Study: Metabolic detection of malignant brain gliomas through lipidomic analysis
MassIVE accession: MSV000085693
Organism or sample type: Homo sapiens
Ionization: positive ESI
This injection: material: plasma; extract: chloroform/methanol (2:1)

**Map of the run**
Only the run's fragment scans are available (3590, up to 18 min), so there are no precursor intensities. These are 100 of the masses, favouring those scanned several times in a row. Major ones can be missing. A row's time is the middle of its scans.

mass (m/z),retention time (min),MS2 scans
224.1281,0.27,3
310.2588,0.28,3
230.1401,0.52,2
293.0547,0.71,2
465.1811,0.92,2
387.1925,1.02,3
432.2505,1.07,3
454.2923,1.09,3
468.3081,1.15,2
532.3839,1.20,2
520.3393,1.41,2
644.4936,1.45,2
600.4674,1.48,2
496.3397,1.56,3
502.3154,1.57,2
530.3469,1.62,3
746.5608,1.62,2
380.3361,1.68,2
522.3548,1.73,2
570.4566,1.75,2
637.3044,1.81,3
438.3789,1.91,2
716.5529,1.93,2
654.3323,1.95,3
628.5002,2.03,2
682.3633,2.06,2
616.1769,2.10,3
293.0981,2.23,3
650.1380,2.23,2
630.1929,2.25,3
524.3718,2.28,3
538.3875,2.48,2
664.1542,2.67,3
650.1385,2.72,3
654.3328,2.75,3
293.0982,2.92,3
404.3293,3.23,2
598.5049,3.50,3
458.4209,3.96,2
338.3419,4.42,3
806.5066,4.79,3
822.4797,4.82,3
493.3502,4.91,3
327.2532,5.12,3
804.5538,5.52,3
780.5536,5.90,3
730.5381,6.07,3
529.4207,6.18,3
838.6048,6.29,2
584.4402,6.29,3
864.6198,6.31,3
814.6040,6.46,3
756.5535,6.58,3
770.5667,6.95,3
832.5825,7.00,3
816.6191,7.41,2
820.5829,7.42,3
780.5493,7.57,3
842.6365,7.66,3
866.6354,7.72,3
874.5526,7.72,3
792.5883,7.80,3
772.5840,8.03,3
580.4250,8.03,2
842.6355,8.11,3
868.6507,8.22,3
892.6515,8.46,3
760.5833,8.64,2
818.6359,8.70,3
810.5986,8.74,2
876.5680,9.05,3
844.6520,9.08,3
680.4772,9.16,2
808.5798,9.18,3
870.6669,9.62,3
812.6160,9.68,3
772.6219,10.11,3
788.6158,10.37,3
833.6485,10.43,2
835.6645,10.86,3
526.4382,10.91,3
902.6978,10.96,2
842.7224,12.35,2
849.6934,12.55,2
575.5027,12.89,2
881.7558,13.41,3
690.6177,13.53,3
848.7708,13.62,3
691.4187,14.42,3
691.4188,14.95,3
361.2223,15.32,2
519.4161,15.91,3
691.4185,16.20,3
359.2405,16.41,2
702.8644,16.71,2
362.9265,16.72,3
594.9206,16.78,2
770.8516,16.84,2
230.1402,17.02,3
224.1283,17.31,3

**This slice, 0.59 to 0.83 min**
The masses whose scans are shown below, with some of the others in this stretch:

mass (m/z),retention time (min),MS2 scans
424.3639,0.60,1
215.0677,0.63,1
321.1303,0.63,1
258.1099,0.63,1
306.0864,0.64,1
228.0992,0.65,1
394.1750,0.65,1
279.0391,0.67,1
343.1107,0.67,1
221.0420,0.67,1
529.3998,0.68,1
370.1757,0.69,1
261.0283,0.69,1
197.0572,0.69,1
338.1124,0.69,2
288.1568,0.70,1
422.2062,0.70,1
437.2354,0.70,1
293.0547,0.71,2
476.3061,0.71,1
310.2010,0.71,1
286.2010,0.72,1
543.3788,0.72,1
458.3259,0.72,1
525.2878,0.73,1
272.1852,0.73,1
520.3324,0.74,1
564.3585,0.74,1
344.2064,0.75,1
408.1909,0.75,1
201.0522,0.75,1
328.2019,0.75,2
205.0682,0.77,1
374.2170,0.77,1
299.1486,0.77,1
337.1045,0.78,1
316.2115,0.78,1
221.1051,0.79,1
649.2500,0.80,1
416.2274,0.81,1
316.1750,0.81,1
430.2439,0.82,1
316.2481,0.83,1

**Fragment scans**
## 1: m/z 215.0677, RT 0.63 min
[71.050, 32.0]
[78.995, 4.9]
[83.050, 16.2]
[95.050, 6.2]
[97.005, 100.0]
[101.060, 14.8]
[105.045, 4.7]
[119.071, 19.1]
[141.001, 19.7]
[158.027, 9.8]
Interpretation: Assigned product ions: 119.071 C5H11O3+, 97.005 CH6O3P+, 71.050 C4H7O+. Likely formula C6H15O6P ([M+H]+, ion C6H16O6P+).
Ranked candidates for C6H15O6P [M+H]+:
- CP(=O)(O)OCC(CO)(CO)CO (in silico) 19%
- CC(O)(CO)C(O)COP(C)(=O)O 3%
- other 78%

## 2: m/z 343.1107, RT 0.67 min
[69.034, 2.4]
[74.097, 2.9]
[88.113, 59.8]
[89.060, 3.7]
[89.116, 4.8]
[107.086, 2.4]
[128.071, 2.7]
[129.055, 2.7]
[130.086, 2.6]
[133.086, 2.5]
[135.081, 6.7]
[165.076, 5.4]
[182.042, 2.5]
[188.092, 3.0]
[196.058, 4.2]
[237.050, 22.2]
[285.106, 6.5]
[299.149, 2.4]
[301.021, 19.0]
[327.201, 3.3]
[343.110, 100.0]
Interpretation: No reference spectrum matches. No formula scored well. By mass alone: 89.060 C4H9O2+, 88.113 C5H14N+.

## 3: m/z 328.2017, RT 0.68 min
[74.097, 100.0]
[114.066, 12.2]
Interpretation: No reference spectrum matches. Formula candidates: C19H26N3O2+ 0.90. Top candidate: [M+H]+ of C19H25N3O2. By mass alone: 74.097 C4H12N+.

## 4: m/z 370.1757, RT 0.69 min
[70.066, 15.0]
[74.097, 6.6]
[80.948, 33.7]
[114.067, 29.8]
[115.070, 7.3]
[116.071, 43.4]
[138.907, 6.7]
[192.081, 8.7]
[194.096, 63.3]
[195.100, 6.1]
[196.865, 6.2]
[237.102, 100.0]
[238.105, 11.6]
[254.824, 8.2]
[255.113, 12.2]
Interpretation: Ion formula C20H24N3O4+; adduct and structure open.

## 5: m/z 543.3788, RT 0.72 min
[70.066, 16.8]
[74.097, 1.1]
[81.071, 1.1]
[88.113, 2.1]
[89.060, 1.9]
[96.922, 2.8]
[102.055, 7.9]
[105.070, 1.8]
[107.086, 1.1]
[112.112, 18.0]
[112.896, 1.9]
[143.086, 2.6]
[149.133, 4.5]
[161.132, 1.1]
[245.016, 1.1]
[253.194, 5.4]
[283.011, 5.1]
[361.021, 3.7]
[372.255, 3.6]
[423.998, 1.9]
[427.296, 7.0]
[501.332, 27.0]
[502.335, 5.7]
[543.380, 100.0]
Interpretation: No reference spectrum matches. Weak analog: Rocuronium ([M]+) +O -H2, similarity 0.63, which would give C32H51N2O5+. Formula candidates: C32H51N2O5+ 0.18. Losses from the precursor: C3H6 to 501.332. By mass alone: 149.133 C11H17+, 143.086 C11H11+, 112.112 C7H14N+, 102.055 C4H8NO2+, 70.066 C4H8N+. Often a marker: 70.066 (proline immonium); isomers are possible.

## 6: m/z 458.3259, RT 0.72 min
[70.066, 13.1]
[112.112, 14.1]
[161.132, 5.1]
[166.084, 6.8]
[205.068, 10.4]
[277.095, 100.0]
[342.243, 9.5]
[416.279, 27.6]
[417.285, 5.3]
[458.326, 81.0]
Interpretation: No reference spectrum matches. No formula scored well. Losses from the precursor: C3H6 to 416.279. By mass alone: 161.132 C12H17+, 112.112 C7H14N+, 70.066 C4H8N+.

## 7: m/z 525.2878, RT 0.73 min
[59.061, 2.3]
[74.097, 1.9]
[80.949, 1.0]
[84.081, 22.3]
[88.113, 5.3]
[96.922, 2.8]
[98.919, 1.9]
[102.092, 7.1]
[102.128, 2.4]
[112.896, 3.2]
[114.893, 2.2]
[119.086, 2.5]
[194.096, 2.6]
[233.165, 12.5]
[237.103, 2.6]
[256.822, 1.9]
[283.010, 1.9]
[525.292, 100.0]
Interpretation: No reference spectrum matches. No formula scored well. By mass alone: 119.086 C9H11+, 102.128 C6H16N+, 88.113 C5H14N+, 84.081 C5H10N+, 59.061 C2H7N2+. Often a marker: 84.081 (lysine or pipecolate immonium); isomers are possible.

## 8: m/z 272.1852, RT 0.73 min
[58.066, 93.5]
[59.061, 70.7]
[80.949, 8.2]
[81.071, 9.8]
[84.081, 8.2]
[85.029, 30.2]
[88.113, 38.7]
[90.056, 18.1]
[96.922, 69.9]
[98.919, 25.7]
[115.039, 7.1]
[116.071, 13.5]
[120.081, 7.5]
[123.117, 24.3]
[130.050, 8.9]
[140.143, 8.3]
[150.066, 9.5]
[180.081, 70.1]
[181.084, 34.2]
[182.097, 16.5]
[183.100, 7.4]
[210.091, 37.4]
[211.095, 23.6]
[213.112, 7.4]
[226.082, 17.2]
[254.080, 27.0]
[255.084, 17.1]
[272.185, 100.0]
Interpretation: Tentative composition C14H26NO4+. A better scan would help confirm this. Much of the strong signal is not assigned to this ion.

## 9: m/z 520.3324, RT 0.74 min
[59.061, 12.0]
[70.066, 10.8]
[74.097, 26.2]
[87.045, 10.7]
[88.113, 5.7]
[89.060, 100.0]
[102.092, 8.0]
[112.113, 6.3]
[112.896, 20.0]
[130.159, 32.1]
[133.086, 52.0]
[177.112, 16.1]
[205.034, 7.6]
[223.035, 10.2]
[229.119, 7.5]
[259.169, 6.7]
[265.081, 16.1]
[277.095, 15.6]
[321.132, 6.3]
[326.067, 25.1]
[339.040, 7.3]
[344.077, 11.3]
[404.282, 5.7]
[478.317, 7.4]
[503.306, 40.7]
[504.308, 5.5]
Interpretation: Ion formula C22H50NO12+; adduct and structure open. Class: Organooxygen compounds.

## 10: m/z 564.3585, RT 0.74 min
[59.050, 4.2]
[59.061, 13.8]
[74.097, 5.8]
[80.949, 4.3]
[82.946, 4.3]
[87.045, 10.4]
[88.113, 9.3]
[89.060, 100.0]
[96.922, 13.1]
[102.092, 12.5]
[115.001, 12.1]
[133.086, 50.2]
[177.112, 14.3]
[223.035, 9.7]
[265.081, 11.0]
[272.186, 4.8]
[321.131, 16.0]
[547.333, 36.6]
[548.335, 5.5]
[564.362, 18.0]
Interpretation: Assigned product ions: 133.086 C6H13O3+, 89.060 C4H9O2+. [M+NH4]+ of C24H50O13, probably dodecaethylene glycol, OCCOCCOCCOCCOCCOCCOCCOCCOCCOCCOCCOCCO. Class: Organooxygen compounds.
Ranked candidates for C24H50O13 [M+NH4]+:
- dodecaethylene glycol, OCCOCCOCCOCCOCCOCCOCCOCCOCCOCCOCCOCCO 85%
- COC(COCCOCCOCCOCCOCCOCCOCCOCCOCCOCCO)OC 4%
- other 11%

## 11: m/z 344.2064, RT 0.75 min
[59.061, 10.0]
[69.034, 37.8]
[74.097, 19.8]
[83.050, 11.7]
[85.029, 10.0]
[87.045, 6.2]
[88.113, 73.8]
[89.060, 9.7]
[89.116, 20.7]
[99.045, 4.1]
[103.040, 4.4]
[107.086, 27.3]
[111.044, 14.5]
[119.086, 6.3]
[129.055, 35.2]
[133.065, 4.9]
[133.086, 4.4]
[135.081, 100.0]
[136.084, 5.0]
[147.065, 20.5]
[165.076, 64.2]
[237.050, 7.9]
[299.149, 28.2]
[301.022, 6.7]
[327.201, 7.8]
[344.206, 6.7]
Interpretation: Tentative composition C17H30NO6+. This spectrum alone may not be enough to confirm it.

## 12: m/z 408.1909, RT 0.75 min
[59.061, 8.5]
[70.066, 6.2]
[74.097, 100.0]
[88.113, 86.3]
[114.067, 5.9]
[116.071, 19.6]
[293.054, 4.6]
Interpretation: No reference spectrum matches. No formula scored well. By mass alone: 116.071 C5H10NO2+, 88.113 C5H14N+, 74.097 C4H12N+, 70.066 C4H8N+, 59.061 C2H7N2+.

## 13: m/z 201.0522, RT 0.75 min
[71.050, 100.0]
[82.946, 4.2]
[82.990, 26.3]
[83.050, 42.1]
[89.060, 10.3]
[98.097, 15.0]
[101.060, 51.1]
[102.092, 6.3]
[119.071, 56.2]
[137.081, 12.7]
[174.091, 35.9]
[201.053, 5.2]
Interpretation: Ion formula C5H14O6P+; adduct and structure open.

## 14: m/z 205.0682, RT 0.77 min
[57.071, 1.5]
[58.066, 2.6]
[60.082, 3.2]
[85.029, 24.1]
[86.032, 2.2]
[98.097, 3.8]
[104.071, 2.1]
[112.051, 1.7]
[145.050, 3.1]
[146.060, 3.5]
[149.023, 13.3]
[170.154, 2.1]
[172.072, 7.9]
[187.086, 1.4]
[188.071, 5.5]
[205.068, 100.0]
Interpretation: Fragments: 145.050 C6H9O4+, 85.029 C4H5O2+. Likely Mannitol, OCC(O)C(O)C(O)C(O)CO or a close isomer (C6H14O6, [M+Na]+).

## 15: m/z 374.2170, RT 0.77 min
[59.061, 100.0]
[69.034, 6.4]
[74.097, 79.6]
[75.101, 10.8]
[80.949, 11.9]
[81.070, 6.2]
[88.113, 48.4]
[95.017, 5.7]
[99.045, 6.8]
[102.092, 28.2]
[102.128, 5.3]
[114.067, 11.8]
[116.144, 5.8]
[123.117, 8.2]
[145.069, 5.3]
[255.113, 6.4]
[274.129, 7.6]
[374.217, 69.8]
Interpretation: Tentative composition C18H32NO7+. A better scan would help confirm this.

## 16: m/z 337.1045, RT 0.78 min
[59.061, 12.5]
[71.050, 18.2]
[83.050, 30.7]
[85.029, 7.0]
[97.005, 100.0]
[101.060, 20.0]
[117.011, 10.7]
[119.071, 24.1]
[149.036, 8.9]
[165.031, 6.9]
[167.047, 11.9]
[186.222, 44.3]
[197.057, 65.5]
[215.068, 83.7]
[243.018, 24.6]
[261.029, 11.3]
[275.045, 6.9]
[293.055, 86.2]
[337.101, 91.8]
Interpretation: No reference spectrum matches. No formula scored well. By mass alone: 119.071 C5H11O3+, 85.029 C4H5O2+, 83.050 C5H7O+, 71.050 C4H7O+, 59.061 C2H7N2+.

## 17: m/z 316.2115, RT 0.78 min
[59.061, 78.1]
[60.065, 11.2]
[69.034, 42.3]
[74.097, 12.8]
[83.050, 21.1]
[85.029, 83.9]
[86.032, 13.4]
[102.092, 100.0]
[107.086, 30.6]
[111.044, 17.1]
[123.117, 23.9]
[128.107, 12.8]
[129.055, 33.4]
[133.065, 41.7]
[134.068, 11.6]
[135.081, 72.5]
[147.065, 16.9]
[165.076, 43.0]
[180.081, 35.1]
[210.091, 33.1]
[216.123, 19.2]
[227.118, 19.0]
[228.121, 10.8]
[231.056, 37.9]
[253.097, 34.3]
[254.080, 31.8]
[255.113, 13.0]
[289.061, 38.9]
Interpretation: Peaks explained: 165.076 C6H13O5+, 135.081 C9H11O+, 133.065 C9H9O+, 102.092 C5H12NO+, 85.029 C4H5O2+, 69.034 C4H5O+. Level 3: CAR 9:1;O | C16H29NO5 | [M+H]+. Only the carbons, unsaturation and extra oxygens of the chain are known.

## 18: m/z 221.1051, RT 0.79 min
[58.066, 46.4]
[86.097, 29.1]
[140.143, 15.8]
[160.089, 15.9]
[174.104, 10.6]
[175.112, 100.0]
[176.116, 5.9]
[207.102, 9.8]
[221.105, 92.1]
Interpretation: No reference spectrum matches. No formula scored well. By mass alone: 140.143 C9H18N+, 86.097 C5H12N+, 58.066 C3H8N+. Often a marker: 86.097 (leucine or isoleucine immonium); isomers are possible.

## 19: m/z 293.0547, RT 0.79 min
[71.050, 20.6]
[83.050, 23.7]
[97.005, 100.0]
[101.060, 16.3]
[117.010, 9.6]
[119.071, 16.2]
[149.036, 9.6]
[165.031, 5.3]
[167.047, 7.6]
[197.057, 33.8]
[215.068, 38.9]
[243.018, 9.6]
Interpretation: Likely formula C7H18O8P2 ([M+H]+, ion C7H19O8P2+). Class: Organic phosphonic acids and derivatives. A better scan would help confirm this.
Ranked candidates for C7H18O8P2 [M+H]+:
- CP(=O)(O)OCC(CO)(CO)COP(C)(=O)O 37%
- other 63%

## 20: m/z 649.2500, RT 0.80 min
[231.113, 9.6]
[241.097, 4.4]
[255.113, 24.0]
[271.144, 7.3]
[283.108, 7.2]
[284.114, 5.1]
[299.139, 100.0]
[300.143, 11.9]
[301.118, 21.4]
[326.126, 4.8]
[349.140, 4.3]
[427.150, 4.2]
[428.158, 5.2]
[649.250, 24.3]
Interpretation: Tentative composition C33H37N4O10+. Another ion of the same compound would help confirm this.

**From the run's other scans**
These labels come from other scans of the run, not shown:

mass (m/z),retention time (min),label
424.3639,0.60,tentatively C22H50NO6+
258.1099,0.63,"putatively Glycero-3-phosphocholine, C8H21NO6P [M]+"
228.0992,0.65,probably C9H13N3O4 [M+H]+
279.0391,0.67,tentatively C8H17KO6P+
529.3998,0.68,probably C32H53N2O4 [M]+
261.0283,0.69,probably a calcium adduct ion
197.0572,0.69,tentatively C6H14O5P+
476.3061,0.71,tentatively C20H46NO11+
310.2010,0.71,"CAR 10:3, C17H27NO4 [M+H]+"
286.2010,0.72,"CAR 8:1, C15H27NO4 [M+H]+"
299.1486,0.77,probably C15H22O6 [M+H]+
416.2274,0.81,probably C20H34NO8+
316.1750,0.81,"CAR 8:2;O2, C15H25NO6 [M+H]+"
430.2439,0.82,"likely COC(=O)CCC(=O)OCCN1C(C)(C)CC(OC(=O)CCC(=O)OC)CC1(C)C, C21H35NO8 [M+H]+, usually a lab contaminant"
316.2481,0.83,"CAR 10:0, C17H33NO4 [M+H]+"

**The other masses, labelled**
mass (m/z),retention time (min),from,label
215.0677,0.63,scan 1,probably C6H15O6P [M+H]+
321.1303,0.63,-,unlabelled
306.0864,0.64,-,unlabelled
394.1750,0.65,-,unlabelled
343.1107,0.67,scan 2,unlabelled
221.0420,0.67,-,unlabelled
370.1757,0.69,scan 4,C20H24N3O4+
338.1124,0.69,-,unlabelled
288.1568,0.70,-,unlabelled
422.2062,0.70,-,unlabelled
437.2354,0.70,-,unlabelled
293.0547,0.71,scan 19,probably C7H18O8P2 [M+H]+
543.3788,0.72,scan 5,unlabelled
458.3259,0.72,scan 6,unlabelled
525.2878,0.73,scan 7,unlabelled
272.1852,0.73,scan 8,tentatively C14H26NO4+ (the spectrum may be mixed)
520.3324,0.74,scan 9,C22H50NO12+
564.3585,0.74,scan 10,"likely dodecaethylene glycol, C24H50O13 [M+NH4]+, usually a lab contaminant"
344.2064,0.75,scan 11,tentatively C17H30NO6+
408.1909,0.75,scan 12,unlabelled
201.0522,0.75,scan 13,C5H14O6P+
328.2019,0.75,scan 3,unlabelled
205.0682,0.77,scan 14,"likely Mannitol or an isomer, C6H14O6 [M+Na]+"
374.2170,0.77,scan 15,tentatively C18H32NO7+
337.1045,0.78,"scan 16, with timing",probably [M+K]+ of the molecule that gives 299.1486 (C15H22O6)
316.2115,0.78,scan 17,"CAR 9:1;O, C16H29NO5 [M+H]+"
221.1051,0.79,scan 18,unlabelled
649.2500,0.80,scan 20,tentatively C33H37N4O10+

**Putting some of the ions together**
- At 0.77 min, 2 masses probably come from one molecule, C15H22O6: 299.1486 [M+H]+ and 337.1045 [M+K]+.